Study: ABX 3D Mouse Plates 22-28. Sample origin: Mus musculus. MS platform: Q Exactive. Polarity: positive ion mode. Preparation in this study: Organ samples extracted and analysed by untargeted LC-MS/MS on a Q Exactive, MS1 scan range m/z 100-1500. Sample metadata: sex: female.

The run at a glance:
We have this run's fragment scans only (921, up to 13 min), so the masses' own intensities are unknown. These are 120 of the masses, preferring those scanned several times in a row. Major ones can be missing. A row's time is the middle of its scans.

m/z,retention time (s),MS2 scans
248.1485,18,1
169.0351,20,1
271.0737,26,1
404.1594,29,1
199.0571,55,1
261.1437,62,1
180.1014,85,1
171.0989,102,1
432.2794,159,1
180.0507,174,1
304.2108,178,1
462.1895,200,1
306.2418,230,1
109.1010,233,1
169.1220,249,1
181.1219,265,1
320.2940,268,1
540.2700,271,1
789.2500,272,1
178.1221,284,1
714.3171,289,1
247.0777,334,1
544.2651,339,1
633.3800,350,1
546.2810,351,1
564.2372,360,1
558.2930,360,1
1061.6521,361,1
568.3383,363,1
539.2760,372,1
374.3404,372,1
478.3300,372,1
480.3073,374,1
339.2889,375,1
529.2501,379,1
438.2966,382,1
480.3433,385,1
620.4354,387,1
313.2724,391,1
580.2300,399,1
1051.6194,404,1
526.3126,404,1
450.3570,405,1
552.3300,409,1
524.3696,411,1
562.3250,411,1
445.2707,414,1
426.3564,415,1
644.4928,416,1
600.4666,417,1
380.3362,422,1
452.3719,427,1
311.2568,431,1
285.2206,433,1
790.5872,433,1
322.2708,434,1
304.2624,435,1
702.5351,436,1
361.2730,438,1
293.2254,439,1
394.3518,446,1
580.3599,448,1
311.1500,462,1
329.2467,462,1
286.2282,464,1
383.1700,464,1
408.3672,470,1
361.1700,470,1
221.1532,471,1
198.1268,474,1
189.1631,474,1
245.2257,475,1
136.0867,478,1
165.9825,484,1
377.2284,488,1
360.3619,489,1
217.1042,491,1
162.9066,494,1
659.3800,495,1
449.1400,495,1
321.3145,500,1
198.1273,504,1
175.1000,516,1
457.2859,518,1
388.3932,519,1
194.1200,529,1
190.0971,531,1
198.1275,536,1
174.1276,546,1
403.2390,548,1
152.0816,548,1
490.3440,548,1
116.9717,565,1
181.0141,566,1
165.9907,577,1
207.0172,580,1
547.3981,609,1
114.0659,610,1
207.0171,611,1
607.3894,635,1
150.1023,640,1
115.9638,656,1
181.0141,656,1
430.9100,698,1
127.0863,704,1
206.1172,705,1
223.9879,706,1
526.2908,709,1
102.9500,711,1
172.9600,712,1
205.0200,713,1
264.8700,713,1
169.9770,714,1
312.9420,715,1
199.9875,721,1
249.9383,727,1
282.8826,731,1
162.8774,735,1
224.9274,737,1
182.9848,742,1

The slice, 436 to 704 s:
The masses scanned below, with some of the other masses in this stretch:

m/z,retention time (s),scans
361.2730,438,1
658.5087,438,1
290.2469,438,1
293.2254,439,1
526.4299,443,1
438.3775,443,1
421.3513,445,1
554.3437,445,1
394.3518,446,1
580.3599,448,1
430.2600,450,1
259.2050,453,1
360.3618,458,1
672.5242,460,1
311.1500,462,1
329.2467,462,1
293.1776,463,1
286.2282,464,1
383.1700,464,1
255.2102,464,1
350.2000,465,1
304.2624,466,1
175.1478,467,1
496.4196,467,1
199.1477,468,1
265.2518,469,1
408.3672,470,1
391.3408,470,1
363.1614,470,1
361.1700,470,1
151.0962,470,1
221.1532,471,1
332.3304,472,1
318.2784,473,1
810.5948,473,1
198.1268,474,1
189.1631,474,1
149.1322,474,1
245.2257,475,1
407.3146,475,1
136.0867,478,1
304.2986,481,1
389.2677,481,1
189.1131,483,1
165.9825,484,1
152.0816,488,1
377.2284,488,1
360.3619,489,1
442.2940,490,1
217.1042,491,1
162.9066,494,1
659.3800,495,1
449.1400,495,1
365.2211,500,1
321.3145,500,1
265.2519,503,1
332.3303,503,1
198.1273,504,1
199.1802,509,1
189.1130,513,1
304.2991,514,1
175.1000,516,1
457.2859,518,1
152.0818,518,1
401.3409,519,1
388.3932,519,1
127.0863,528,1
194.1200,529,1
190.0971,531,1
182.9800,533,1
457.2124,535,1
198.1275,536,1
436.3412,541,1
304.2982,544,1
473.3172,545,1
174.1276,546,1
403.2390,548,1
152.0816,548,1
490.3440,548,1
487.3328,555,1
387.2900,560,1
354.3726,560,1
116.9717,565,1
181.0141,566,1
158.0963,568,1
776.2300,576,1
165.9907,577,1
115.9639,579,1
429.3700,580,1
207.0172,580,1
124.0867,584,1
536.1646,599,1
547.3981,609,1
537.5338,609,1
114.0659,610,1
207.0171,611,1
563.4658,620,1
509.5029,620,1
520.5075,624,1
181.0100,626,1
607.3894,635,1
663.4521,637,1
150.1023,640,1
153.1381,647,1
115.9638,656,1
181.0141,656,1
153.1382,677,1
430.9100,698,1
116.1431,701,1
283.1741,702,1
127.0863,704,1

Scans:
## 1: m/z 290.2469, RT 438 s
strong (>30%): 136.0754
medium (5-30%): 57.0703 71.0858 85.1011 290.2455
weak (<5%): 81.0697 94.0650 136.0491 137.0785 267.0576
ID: Assigned ions: 136.0754 C8H10NO+, 85.1011 C6H13+, 71.0858 C5H11+, 57.0703 C4H9+. Ion C19H32NO+, likely [M+H]+ of C19H31NO; structure open.

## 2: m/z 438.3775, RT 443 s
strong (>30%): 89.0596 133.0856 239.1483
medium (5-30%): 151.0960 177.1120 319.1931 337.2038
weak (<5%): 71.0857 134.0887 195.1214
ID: Assigned product ions: 239.1483 C10H23O6+, 151.0960 C6H15O4+. Ion C23H52NO6+, likely [M+NH4]+ of C23H48O6; structure open.
Chance of each structure for C23H48O6 [M+NH4]+: 2-[2-[2-[2-(2-tridecoxyethoxy)ethoxy]ethoxy]ethoxy]ethanol, CCCCCCCCCCCCCOCCOCCOCCOCCOCCO (14%) | CCCCCCCCCCCC(C)OCCOCCOCCOCCOCCO (in silico) (9%) | CCCCCCCC(CCCCC)OCCOCCOCCOCCOCCO (3%) | other (74%)

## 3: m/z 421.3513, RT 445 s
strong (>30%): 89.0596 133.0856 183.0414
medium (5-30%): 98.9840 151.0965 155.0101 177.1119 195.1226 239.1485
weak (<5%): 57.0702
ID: Comes out with scan 2, and together they fit one molecule, C23H48O6, as [M+NH4]+ there and [M+H]+ here. The ion is then C23H49O6+.
Chance of each structure for C23H48O6 [M+H]+: 2-[2-[2-[2-(2-tridecoxyethoxy)ethoxy]ethoxy]ethoxy]ethanol, CCCCCCCCCCCCCOCCOCCOCCOCCOCCO (12%) | CCCCCCCCCCCC(C)OCCOCCOCCOCCOCCO (in silico) (3%) | other (85%)

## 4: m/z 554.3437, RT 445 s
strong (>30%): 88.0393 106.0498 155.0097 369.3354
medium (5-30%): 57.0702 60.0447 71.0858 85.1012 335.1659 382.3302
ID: Fragment formulas: 369.3354 C23H45O3+, 88.0393 C3H6NO2+. Lipid LPS 20:0 (C26H52NO9P, [M+H]+); chains and positions are not fixed.

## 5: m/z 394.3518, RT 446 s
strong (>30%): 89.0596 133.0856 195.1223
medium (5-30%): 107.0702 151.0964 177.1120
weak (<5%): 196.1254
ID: Assigned product ions: 195.1223 C8H19O5+, 151.0964 C6H15O4+, 107.0702 C4H11O3+. Ion C21H48NO5+, likely [M+NH4]+ of C21H44O5; structure open.
Chance of each structure for C21H44O5 [M+NH4]+: 2-[2-[2-(2-tridecoxyethoxy)ethoxy]ethoxy]ethanol, CCCCCCCCCCCCCOCCOCCOCCOCCO (13%) | 2-[2-[2-(2-tridecan-7-yloxyethoxy)ethoxy]ethoxy]ethanol, CCCCCCC(CCCCCC)OCCOCCOCCOCCO (6%) | CCCCCCCCCCCC(C)OCCOCCOCCOCCO (in silico) (4%) | other (77%)

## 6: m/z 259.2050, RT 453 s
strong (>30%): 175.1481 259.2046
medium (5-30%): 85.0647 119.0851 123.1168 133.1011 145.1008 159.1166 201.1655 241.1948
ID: Fragments: 241.1948 C18H25+, 175.1481 C13H19+, 159.1166 C12H15+, 133.1011 C10H13+, 123.1168 C9H15+, 119.0851 C9H11+. Composition C18H27O+; not identified further.

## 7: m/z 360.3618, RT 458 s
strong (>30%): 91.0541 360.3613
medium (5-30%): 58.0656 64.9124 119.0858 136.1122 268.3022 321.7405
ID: Assigned ions: 136.1122 C9H14N+, 119.0858 C9H11+, 91.0541 C7H7+, 58.0656 C3H8N+. Composition C25H46N+; not identified further.

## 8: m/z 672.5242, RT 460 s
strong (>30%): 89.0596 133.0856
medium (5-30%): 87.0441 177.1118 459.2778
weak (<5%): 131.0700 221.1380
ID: Fragment formulas: 459.2778 C20H43O11+, 177.1118 C8H17O4+, 133.0856 C6H13O3+, 89.0596 C4H9O2+, 87.0441 C4H7O2+. Ion C34H74NO11+, likely [M+NH4]+ of C34H70O11; structure open. Class: Organooxygen compounds.
Chance of each structure for C34H70O11 [M+NH4]+: CCCCCCCCCCCCCCOCCOCCOCCOCCOCCOCCOCCOCCOCCOCCO (28%) | CCCCCCCCCCCCC(C)OCCOCCOCCOCCOCCOCCOCCOCCOCCOCCO (in silico) (5%) | other (67%)

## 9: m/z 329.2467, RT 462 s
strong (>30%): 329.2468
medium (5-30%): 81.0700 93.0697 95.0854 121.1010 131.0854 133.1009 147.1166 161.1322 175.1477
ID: Fragments: 133.1009 C10H13+, 121.1010 C9H13+, 95.0854 C7H11+, 81.0700 C6H9+. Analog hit: FA 22:5 | [M+H]+ | delta -2.0157 | -H2. 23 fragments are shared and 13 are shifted. Likely C22H32O2, observed as [M+H]+. Reads as two fewer hydrogens (one more ring or double bond). The formula is firmer than the structure.

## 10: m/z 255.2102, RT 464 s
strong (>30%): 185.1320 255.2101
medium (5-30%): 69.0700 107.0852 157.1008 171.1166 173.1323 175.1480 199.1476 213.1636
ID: Fragments: 199.1476 C15H19+, 185.1320 C14H17+, 171.1166 C13H15+. Composition C19H27+; not identified further.

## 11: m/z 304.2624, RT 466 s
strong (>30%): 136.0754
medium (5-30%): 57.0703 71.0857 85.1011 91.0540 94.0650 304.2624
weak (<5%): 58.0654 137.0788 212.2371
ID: Fragments: 136.0754 C8H10NO+, 57.0703 C4H9+. Composition C20H34NO+; not identified further.
Chance of each structure for C20H33NO [M+H]+: N-(4-dodecylphenyl)acetamide, CCCCCCCCCCCCc1ccc(NC(C)=O)cc1 (10%) | other (90%)

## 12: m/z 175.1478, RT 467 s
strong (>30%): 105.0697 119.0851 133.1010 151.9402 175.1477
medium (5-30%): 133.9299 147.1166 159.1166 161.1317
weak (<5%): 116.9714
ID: Peaks explained: 161.1317 C12H17+, 133.1010 C10H13+, 119.0851 C9H11+, 105.0697 C8H9+. Composition C13H19+; not identified further.

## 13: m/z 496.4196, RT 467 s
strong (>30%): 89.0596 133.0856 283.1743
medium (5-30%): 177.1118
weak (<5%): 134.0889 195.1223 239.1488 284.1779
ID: Ion C26H58NO7+, likely [M+NH4]+ of C26H54O7; structure open.

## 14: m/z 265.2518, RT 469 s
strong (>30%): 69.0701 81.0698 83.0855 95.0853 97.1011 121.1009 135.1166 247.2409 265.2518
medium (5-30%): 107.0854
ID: Assigned product ions: 135.1166 C10H15+, 95.0853 C7H11+, 81.0698 C6H9+, 69.0701 C5H9+. Composition C18H33O+; not identified further.

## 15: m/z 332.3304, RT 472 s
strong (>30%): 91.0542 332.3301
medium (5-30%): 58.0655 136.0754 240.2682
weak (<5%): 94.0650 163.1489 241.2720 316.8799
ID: Peaks explained: 240.2682 C16H34N+, 91.0542 C7H7+. [M]+ of C23H42N: Benzyl-dimethyl-tetradecylammonium, CCCCCCCCCCCCCC[N+](C)(C)Cc1ccccc1, or an isomer much like it.

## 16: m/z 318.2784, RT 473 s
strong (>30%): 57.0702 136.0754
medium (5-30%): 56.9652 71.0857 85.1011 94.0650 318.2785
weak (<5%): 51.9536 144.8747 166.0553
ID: Fragment formulas: 136.0754 C8H10NO+, 94.0650 C6H8N+, 71.0857 C5H11+, 57.0702 C4H9+. Composition C21H36NO+; not identified further.

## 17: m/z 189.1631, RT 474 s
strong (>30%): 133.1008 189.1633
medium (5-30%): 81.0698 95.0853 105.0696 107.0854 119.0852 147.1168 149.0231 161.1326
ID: Peaks explained: 147.1168 C11H15+, 133.1008 C10H13+, 119.0852 C9H11+. Composition C14H21+; not identified further.

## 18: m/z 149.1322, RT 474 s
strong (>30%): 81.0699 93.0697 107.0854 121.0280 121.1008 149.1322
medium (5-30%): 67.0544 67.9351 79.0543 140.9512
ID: Assigned ions: 121.1008 C9H13+, 107.0854 C8H11+, 93.0697 C7H9+. Composition C11H17+; not identified further.

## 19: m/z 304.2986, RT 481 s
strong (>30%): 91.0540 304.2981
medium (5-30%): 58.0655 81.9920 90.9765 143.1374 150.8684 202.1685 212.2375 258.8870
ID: [M]+ of C21H38N; a weak lead is Benzododecinium, CCCCCCCCCCCC[N+](C)(C)Cc1ccccc1 or something close to it. The call may need more than this one scan.

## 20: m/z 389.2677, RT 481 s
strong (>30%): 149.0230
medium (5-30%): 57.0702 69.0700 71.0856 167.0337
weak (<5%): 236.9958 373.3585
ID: Fragment formulas: 167.0337 C8H7O4+, 149.0230 C8H5O3+, 71.0856 C5H11+, 69.0700 C5H9+, 57.0702 C4H9+. Composition C24H37O4+; not identified further.

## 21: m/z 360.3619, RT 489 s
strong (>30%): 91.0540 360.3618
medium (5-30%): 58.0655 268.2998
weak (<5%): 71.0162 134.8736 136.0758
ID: [M]+ of C25H46N: Cetalkonium, CCCCCCCCCCCCCCCC[N+](C)(C)Cc1ccccc1, or an isomer much like it.

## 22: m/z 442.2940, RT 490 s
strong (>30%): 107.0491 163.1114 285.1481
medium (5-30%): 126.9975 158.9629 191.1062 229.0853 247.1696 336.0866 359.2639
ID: Assigned product ions: 163.1114 C11H15O+, 107.0491 C7H7O+. Ion C27H40NO4+, likely [M+NH4]+ of C27H36O4; structure open. Class: Benzene and substituted derivatives.

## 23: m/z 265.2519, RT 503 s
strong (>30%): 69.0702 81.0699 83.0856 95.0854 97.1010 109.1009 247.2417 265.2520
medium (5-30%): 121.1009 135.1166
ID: Assigned product ions: 247.2417 C18H31+, 95.0854 C7H11+, 83.0856 C6H11+, 69.0702 C5H9+. Composition C18H33O+; not identified further.

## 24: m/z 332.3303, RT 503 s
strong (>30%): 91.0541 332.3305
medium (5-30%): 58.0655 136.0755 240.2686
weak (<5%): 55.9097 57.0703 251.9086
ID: Fragment formulas: 240.2686 C16H34N+, 91.0541 C7H7+, 58.0655 C3H8N+. [M]+ of C23H42N: Benzyl-dimethyl-tetradecylammonium, CCCCCCCCCCCCCC[N+](C)(C)Cc1ccccc1, or an isomer much like it.

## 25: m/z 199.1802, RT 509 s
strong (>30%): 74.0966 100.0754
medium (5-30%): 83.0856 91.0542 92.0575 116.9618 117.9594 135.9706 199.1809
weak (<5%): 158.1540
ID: Assigned ions: 158.1540 C9H20NO+, 100.0754 C5H10NO+, 91.0542 C7H7+, 83.0856 C6H11+, 74.0966 C4H12N+. Ion C11H23N2O+, likely [M+H]+ of C11H22N2O; structure open.
Chance of each structure for C11H22N2O [M+H]+: 3-cyclohexyl-1,1-diethylurea, CCN(CC)C(=O)NC1CCCCC1 (38%) | other (62%)

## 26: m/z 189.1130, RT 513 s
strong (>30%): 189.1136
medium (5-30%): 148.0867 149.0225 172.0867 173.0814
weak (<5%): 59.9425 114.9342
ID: Assigned product ions: 173.0814 C9H9N4+, 172.0867 C10H10N3+, 148.0867 C8H10N3+. Composition C10H13N4+; not identified further.

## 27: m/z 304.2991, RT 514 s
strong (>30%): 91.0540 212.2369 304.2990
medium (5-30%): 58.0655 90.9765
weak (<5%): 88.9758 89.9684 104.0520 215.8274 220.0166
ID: Fragment formulas: 212.2369 C14H30N+, 91.0540 C7H7+, 58.0655 C3H8N+. [M]+ of C21H38N: Benzododecinium, CCCCCCCCCCCC[N+](C)(C)Cc1ccccc1, or an isomer much like it.
Chance of each structure for C21H38N [M]+: Benzododecinium, CCCCCCCCCCCC[N+](C)(C)Cc1ccccc1 (47%) | other (53%)

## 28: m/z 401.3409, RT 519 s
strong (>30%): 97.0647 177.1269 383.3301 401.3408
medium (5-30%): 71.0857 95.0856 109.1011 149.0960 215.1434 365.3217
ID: Fragment formulas: 383.3301 C27H43O+, 177.1269 C12H17O+, 97.0647 C6H9O+, 95.0856 C7H11+. Tentative: 7-alpha-hydroxy-4-cholesten-3-one (C27H44O2, [M+H]+), CC(C)CCCC(C)C1CCC2C3C(O)CC4=CC(=O)CCC4(C)C3CCC12C, or a close isomer. Alternative with the same formula: 7alpha-Hydroxy-4-cholesten-3-one (CC(C)CCCC(C)C1CCC2C3C(O)C=C4CC(=O)CCC4(C)C3CCC12C).

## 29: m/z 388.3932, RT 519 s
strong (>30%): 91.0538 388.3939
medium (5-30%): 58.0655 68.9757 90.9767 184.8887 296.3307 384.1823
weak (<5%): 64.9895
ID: By mass alone: 91.0538 C7H7+, 58.0655 C3H8N+. Commonly read as 91.0538 (benzyl or tropylium), though other structures fit.

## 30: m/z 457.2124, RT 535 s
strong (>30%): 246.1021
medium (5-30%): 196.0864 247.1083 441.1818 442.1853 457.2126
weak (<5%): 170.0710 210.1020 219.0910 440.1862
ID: [M+H]+ of C29H24N6; best candidate, uncertain: Sudan Black B, CC1(C)Nc2cccc3c(N=Nc4ccc(N=Nc5ccccc5)c5ccccc45)ccc(c23)N1.
Chance of each structure for C29H24N6 [M+H]+: Sudan Black B, CC1(C)Nc2cccc3c(N=Nc4ccc(N=Nc5ccccc5)c5ccccc45)ccc(c23)N1 (68%) | CC1(C)Nc2cccc3ccc(N=Nc4ccc(N=Nc5ccccc5)c5ccccc45)c(c23)N1 (8%) | other (24%)

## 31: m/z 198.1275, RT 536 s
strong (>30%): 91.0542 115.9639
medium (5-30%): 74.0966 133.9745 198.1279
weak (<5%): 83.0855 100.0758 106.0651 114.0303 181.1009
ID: Composition C14H16N+; not identified further. Class: Benzene and substituted derivatives.

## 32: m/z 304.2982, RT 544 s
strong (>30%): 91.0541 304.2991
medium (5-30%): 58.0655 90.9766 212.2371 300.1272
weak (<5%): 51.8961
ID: Fragment formulas: 212.2371 C14H30N+, 91.0541 C7H7+, 58.0655 C3H8N+. [M]+ of C21H38N: Benzododecinium, CCCCCCCCCCCC[N+](C)(C)Cc1ccccc1, or an isomer much like it.
Chance of each structure for C21H38N [M]+: Benzododecinium, CCCCCCCCCCCC[N+](C)(C)Cc1ccccc1 (47%) | other (53%)

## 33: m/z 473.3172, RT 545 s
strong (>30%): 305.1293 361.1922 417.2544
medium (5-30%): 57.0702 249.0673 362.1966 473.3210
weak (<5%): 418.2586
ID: Fragments: 417.2544 C25H38O3P+, 361.1922 C21H30O3P+, 305.1293 C17H22O3P+, 249.0673 C13H14O3P+. Ion C29H46O3P+, likely [M+H]+ of C29H45O3P; structure open.
Chance of each structure for C29H45O3P [M+H]+: CC(C)(C)c1ccc(OP(C)(=O)Oc2ccc(C(C)(C)C)cc2C(C)(C)C)c(C(C)(C)C)c1 (25%) | bis(2,4-ditert-butylphenyl) methyl phosphite, COP(Oc1ccc(C(C)(C)C)cc1C(C)(C)C)Oc1ccc(C(C)(C)C)cc1C(C)(C)C (14%) | Cc1cc(C(C)(C)C)c(OP(O)Oc2ccc(C(C)(C)C)cc2C(C)(C)C)c(C(C)(C)C)c1 (11%) | other (50%)

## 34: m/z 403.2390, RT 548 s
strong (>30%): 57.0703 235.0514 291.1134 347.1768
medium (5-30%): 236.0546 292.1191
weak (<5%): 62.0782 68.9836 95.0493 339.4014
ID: Peaks explained: 347.1768 C20H28O3P+, 291.1134 C16H20O3P+, 235.0514 C12H12O3P+. Ion C24H36O3P+, likely [M+H]+ of C24H35O3P; structure open.
Chance of each structure for C24H35O3P [M+H]+: CC(C)(C)c1ccc(OP(O)Oc2ccc(C(C)(C)C)cc2C(C)(C)C)cc1 (12%) | CC(C)(C)c1ccc(OP(O)Oc2ccccc2C(C)(C)C)c(C(C)(C)C)c1 (9%) | CCCCOP(Oc1ccc(C(C)(C)C)cc1)Oc1ccc(C(C)(C)C)cc1 (in silico) (4%) | other (75%)

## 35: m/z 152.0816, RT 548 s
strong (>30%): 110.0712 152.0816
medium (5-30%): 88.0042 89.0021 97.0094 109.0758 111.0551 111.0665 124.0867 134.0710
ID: Composition C7H10N3O+; not identified further.

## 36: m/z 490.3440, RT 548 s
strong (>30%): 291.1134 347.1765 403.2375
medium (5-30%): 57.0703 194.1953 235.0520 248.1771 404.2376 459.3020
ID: Precursor loses CH5N to 459.3020. By mass alone: 57.0703 C4H9+.

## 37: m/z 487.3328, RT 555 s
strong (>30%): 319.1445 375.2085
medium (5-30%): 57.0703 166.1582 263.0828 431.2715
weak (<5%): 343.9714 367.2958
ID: Assigned product ions: 431.2715 C26H40O3P+, 375.2085 C22H32O3P+, 319.1445 C18H24O3P+. Ion C30H48O3P+, likely [M+H]+ of C30H47O3P; structure open.
Chance of each structure for C30H47O3P [M+H]+: CCP(=O)(Oc1ccc(C(C)(C)C)cc1C(C)(C)C)Oc1ccc(C(C)(C)C)cc1C(C)(C)C (in silico) (8%) | bis(2,4-ditert-butyl-6-methylphenyl) hydrogen phosphite, Cc1cc(C(C)(C)C)cc(C(C)(C)C)c1OP(O)Oc1c(C)cc(C(C)(C)C)cc1C(C)(C)C (6%) | bis(2,4-ditert-butylphenyl) ethyl phosphite, CCOP(Oc1ccc(C(C)(C)C)cc1C(C)(C)C)Oc1ccc(C(C)(C)C)cc1C(C)(C)C (4%) | bis(2,6-ditert-butyl-4-methylphenyl) hydrogen phosphite, Cc1cc(C(C)(C)C)c(OP(O)Oc2c(C(C)(C)C)cc(C)cc2C(C)(C)C)c(C(C)(C)C)c1 (4%) | other (78%)

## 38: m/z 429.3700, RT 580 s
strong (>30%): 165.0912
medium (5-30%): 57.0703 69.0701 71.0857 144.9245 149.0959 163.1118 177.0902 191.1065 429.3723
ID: Assigned ions: 165.0912 C10H13O2+, 163.1118 C11H15O+, 57.0703 C4H9+. Composition C29H49O2+; not identified further.
Chance of each structure for C29H48O2 [M+H]+: Cc1c(C)c2c(c(C)c1O)CCC(C)(C=CCC(C)CCCC(C)CCCC(C)C)O2 (26%) | other (74%)

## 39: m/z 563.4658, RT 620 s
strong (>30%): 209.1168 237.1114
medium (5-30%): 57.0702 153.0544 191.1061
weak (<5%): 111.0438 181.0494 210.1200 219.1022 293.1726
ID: Assigned ions: 237.1114 C13H17O4+, 209.1168 C12H17O3+, 191.1061 C12H15O2+, 153.0544 C8H9O3+, 111.0438 C6H7O2+, 57.0702 C4H9+. Composition C35H63O5+; not identified further.

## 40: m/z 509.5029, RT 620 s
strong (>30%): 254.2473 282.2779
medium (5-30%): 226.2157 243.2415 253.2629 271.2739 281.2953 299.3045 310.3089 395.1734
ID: Assigned ions: 282.2779 C18H36NO+, 254.2473 C16H32NO+. Ion C32H65N2O2+, likely [M+H]+ of C32H64N2O2; structure open. Class: Fatty Acyls.
Chance of each structure for C32H64N2O2 [M+H]+: N-[2-(tetradecanoylamino)ethyl]hexadecanamide, CCCCCCCCCCCCCCCC(=O)NCCNC(=O)CCCCCCCCCCCCC (50%) | other (50%)

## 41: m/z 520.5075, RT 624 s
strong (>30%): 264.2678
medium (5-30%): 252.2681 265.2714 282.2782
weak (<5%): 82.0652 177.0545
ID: Fragments: 282.2782 C18H36NO+, 264.2678 C18H34N+, 252.2681 C17H34N+. Level 3: Cer 18:1;O2/16:0 | C34H67NO3 | [M+H-H2O]+.

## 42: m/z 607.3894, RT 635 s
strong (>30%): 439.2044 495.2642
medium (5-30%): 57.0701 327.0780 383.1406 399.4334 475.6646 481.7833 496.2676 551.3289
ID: Fragment formulas: 495.2642 C30H40O4P+, 327.0780 C18H16O4P+. Ion C38H56O4P+, likely [M+H]+ of C38H55O4P; structure open.
Chance of each structure for C38H55O4P [M+H]+: CC(C)(C)c1ccc(OP(=O)(Oc2ccc(C(C)(C)C)cc2C(C)(C)C)Oc2ccc(C(C)(C)C)cc2C(C)(C)C)cc1 (in silico) (15%) | (2-tert-butylphenyl) bis(2,4-ditert-butylphenyl) phosphate, CC(C)(C)c1ccc(OP(=O)(Oc2ccccc2C(C)(C)C)Oc2ccc(C(C)(C)C)cc2C(C)(C)C)c(C(C)(C)C)c1 (14%) | other (71%)

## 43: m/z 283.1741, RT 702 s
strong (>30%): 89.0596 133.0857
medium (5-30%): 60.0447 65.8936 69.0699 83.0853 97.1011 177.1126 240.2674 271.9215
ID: Assigned ions: 133.0857 C6H13O3+, 89.0596 C4H9O2+, 83.0853 C6H11+. [M+H]+ of C12H26O7; best candidate, uncertain: Hexaethylene glycol, OCCOCCOCCOCCOCCOCCO.
Chance of each structure for C12H26O7 [M+H]+: Hexaethylene glycol, OCCOCCOCCOCCOCCOCCO (62%) | other (38%)

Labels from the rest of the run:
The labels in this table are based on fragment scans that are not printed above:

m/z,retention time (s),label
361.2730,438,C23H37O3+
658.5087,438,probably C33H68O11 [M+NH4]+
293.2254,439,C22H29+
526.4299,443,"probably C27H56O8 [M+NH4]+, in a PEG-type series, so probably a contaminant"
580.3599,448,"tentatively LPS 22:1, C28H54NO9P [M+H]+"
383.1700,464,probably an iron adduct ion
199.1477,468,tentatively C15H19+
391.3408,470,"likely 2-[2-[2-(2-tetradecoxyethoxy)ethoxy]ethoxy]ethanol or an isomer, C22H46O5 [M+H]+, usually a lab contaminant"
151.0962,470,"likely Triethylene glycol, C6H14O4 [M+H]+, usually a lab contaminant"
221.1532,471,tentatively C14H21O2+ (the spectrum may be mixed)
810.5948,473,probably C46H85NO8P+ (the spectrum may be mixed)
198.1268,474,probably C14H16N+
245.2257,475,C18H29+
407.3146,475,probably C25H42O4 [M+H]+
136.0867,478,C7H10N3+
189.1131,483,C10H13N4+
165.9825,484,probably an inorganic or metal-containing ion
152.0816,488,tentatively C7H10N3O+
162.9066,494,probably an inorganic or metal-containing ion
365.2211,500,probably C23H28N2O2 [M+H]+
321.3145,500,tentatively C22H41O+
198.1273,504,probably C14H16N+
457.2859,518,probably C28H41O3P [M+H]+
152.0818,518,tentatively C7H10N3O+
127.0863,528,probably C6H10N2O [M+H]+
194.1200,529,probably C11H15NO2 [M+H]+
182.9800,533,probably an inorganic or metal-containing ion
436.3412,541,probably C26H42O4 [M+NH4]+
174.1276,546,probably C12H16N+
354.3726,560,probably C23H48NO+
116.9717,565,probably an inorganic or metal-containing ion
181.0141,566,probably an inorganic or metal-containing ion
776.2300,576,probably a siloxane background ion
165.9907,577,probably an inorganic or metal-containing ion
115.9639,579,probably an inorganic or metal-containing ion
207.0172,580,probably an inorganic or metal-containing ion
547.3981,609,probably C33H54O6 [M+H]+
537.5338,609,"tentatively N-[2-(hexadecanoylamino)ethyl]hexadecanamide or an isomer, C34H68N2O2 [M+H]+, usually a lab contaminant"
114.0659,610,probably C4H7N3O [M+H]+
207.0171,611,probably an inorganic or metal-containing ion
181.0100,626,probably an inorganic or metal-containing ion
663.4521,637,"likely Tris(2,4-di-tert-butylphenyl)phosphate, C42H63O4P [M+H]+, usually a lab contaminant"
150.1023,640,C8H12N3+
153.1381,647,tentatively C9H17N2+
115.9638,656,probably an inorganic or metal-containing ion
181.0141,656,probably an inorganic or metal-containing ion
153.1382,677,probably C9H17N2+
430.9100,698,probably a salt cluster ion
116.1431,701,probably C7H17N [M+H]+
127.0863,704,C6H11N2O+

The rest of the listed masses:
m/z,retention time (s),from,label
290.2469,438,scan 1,probably C19H31NO [M+H]+
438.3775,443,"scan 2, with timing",probably [M+NH4]+ of the molecule that gives 421.3513 (C23H48O6)
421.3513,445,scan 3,probably C23H48O6 [M+H]+
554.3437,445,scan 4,"LPS 20:0, C26H52NO9P [M+H]+"
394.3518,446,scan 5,"probably C21H44O5 [M+NH4]+, in a PEG-type series, so probably a contaminant"
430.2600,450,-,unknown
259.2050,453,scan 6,C18H27O+
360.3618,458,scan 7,C25H46N+
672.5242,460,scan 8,"probably C34H70O11 [M+NH4]+, in a PEG-type series, so probably a contaminant"
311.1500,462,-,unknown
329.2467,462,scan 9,probably C22H32O2 [M+H]+
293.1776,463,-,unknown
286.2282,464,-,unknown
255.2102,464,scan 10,C19H27+
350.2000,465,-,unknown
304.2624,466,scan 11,C20H34NO+
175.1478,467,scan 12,C13H19+
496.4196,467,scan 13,"probably C26H54O7 [M+NH4]+, in a PEG-type series, so probably a contaminant"
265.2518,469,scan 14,C18H33O+
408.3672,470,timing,"probably [M+NH4]+ of the molecule that gives 391.3408 (C22H46O5), usually a lab contaminant"
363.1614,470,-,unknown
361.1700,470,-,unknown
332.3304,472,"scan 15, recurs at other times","Benzyl-dimethyl-tetradecylammonium or an isomer, C23H42N [M]+, usually a lab contaminant (perhaps background, or a peak's tail)"
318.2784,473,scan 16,C21H36NO+
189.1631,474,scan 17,C14H21+
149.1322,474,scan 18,C11H17+
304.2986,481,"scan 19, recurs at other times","tentatively Benzododecinium or an isomer, C21H38N [M]+, usually a lab contaminant (perhaps background, or a peak's tail)"
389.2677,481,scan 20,C24H37O4+
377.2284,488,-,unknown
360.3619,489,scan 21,"Cetalkonium or an isomer, C25H46N [M]+, usually a lab contaminant"
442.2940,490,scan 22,probably C27H36O4 [M+NH4]+
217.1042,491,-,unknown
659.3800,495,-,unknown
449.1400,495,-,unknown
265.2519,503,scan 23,C18H33O+
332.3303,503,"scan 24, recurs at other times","Benzyl-dimethyl-tetradecylammonium or an isomer, C23H42N [M]+, usually a lab contaminant (perhaps background, or a peak's tail)"
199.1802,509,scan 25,probably C11H22N2O [M+H]+
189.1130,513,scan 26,C10H13N4+
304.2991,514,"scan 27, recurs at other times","Benzododecinium or an isomer, C21H38N [M]+, usually a lab contaminant (perhaps background, or a peak's tail)"
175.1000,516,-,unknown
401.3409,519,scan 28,"tentatively 7-alpha-hydroxy-4-cholesten-3-one or an isomer, C27H44O2 [M+H]+"
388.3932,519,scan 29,unknown
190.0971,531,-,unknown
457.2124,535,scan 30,"tentatively Sudan Black B, C29H24N6 [M+H]+, usually a lab contaminant"
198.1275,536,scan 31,C14H16N+
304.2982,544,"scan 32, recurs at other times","Benzododecinium or an isomer, C21H38N [M]+, usually a lab contaminant (perhaps background, or a peak's tail)"
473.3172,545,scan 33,probably C29H45O3P [M+H]+
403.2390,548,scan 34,probably C24H35O3P [M+H]+
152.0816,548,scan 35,C7H10N3O+
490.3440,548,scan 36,unknown
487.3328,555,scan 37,probably C30H47O3P [M+H]+
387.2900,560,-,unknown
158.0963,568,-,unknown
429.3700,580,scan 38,C29H49O2+
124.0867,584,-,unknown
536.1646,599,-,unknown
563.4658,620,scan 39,C35H63O5+
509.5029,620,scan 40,probably C32H64N2O2 [M+H]+
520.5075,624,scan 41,"Cer 18:1;O2/16:0, C34H67NO3 [M+H-H2O]+"
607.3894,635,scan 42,probably C38H55O4P [M+H]+
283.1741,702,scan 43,"tentatively Hexaethylene glycol, C12H26O7 [M+H]+, usually a lab contaminant"

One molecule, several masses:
- At 445 s, 2 masses probably come from one molecule, C23H48O6: 421.3513 [M+H]+ and 438.3775 [M+NH4]+.
- At 470 s, 2 masses probably come from one molecule, likely 2-[2-[2-(2-tetradecoxyethoxy)ethoxy]ethoxy]ethanol or an isomer (C22H46O5), usually a lab contaminant: 391.3408 [M+H]+ and 408.3672 [M+NH4]+.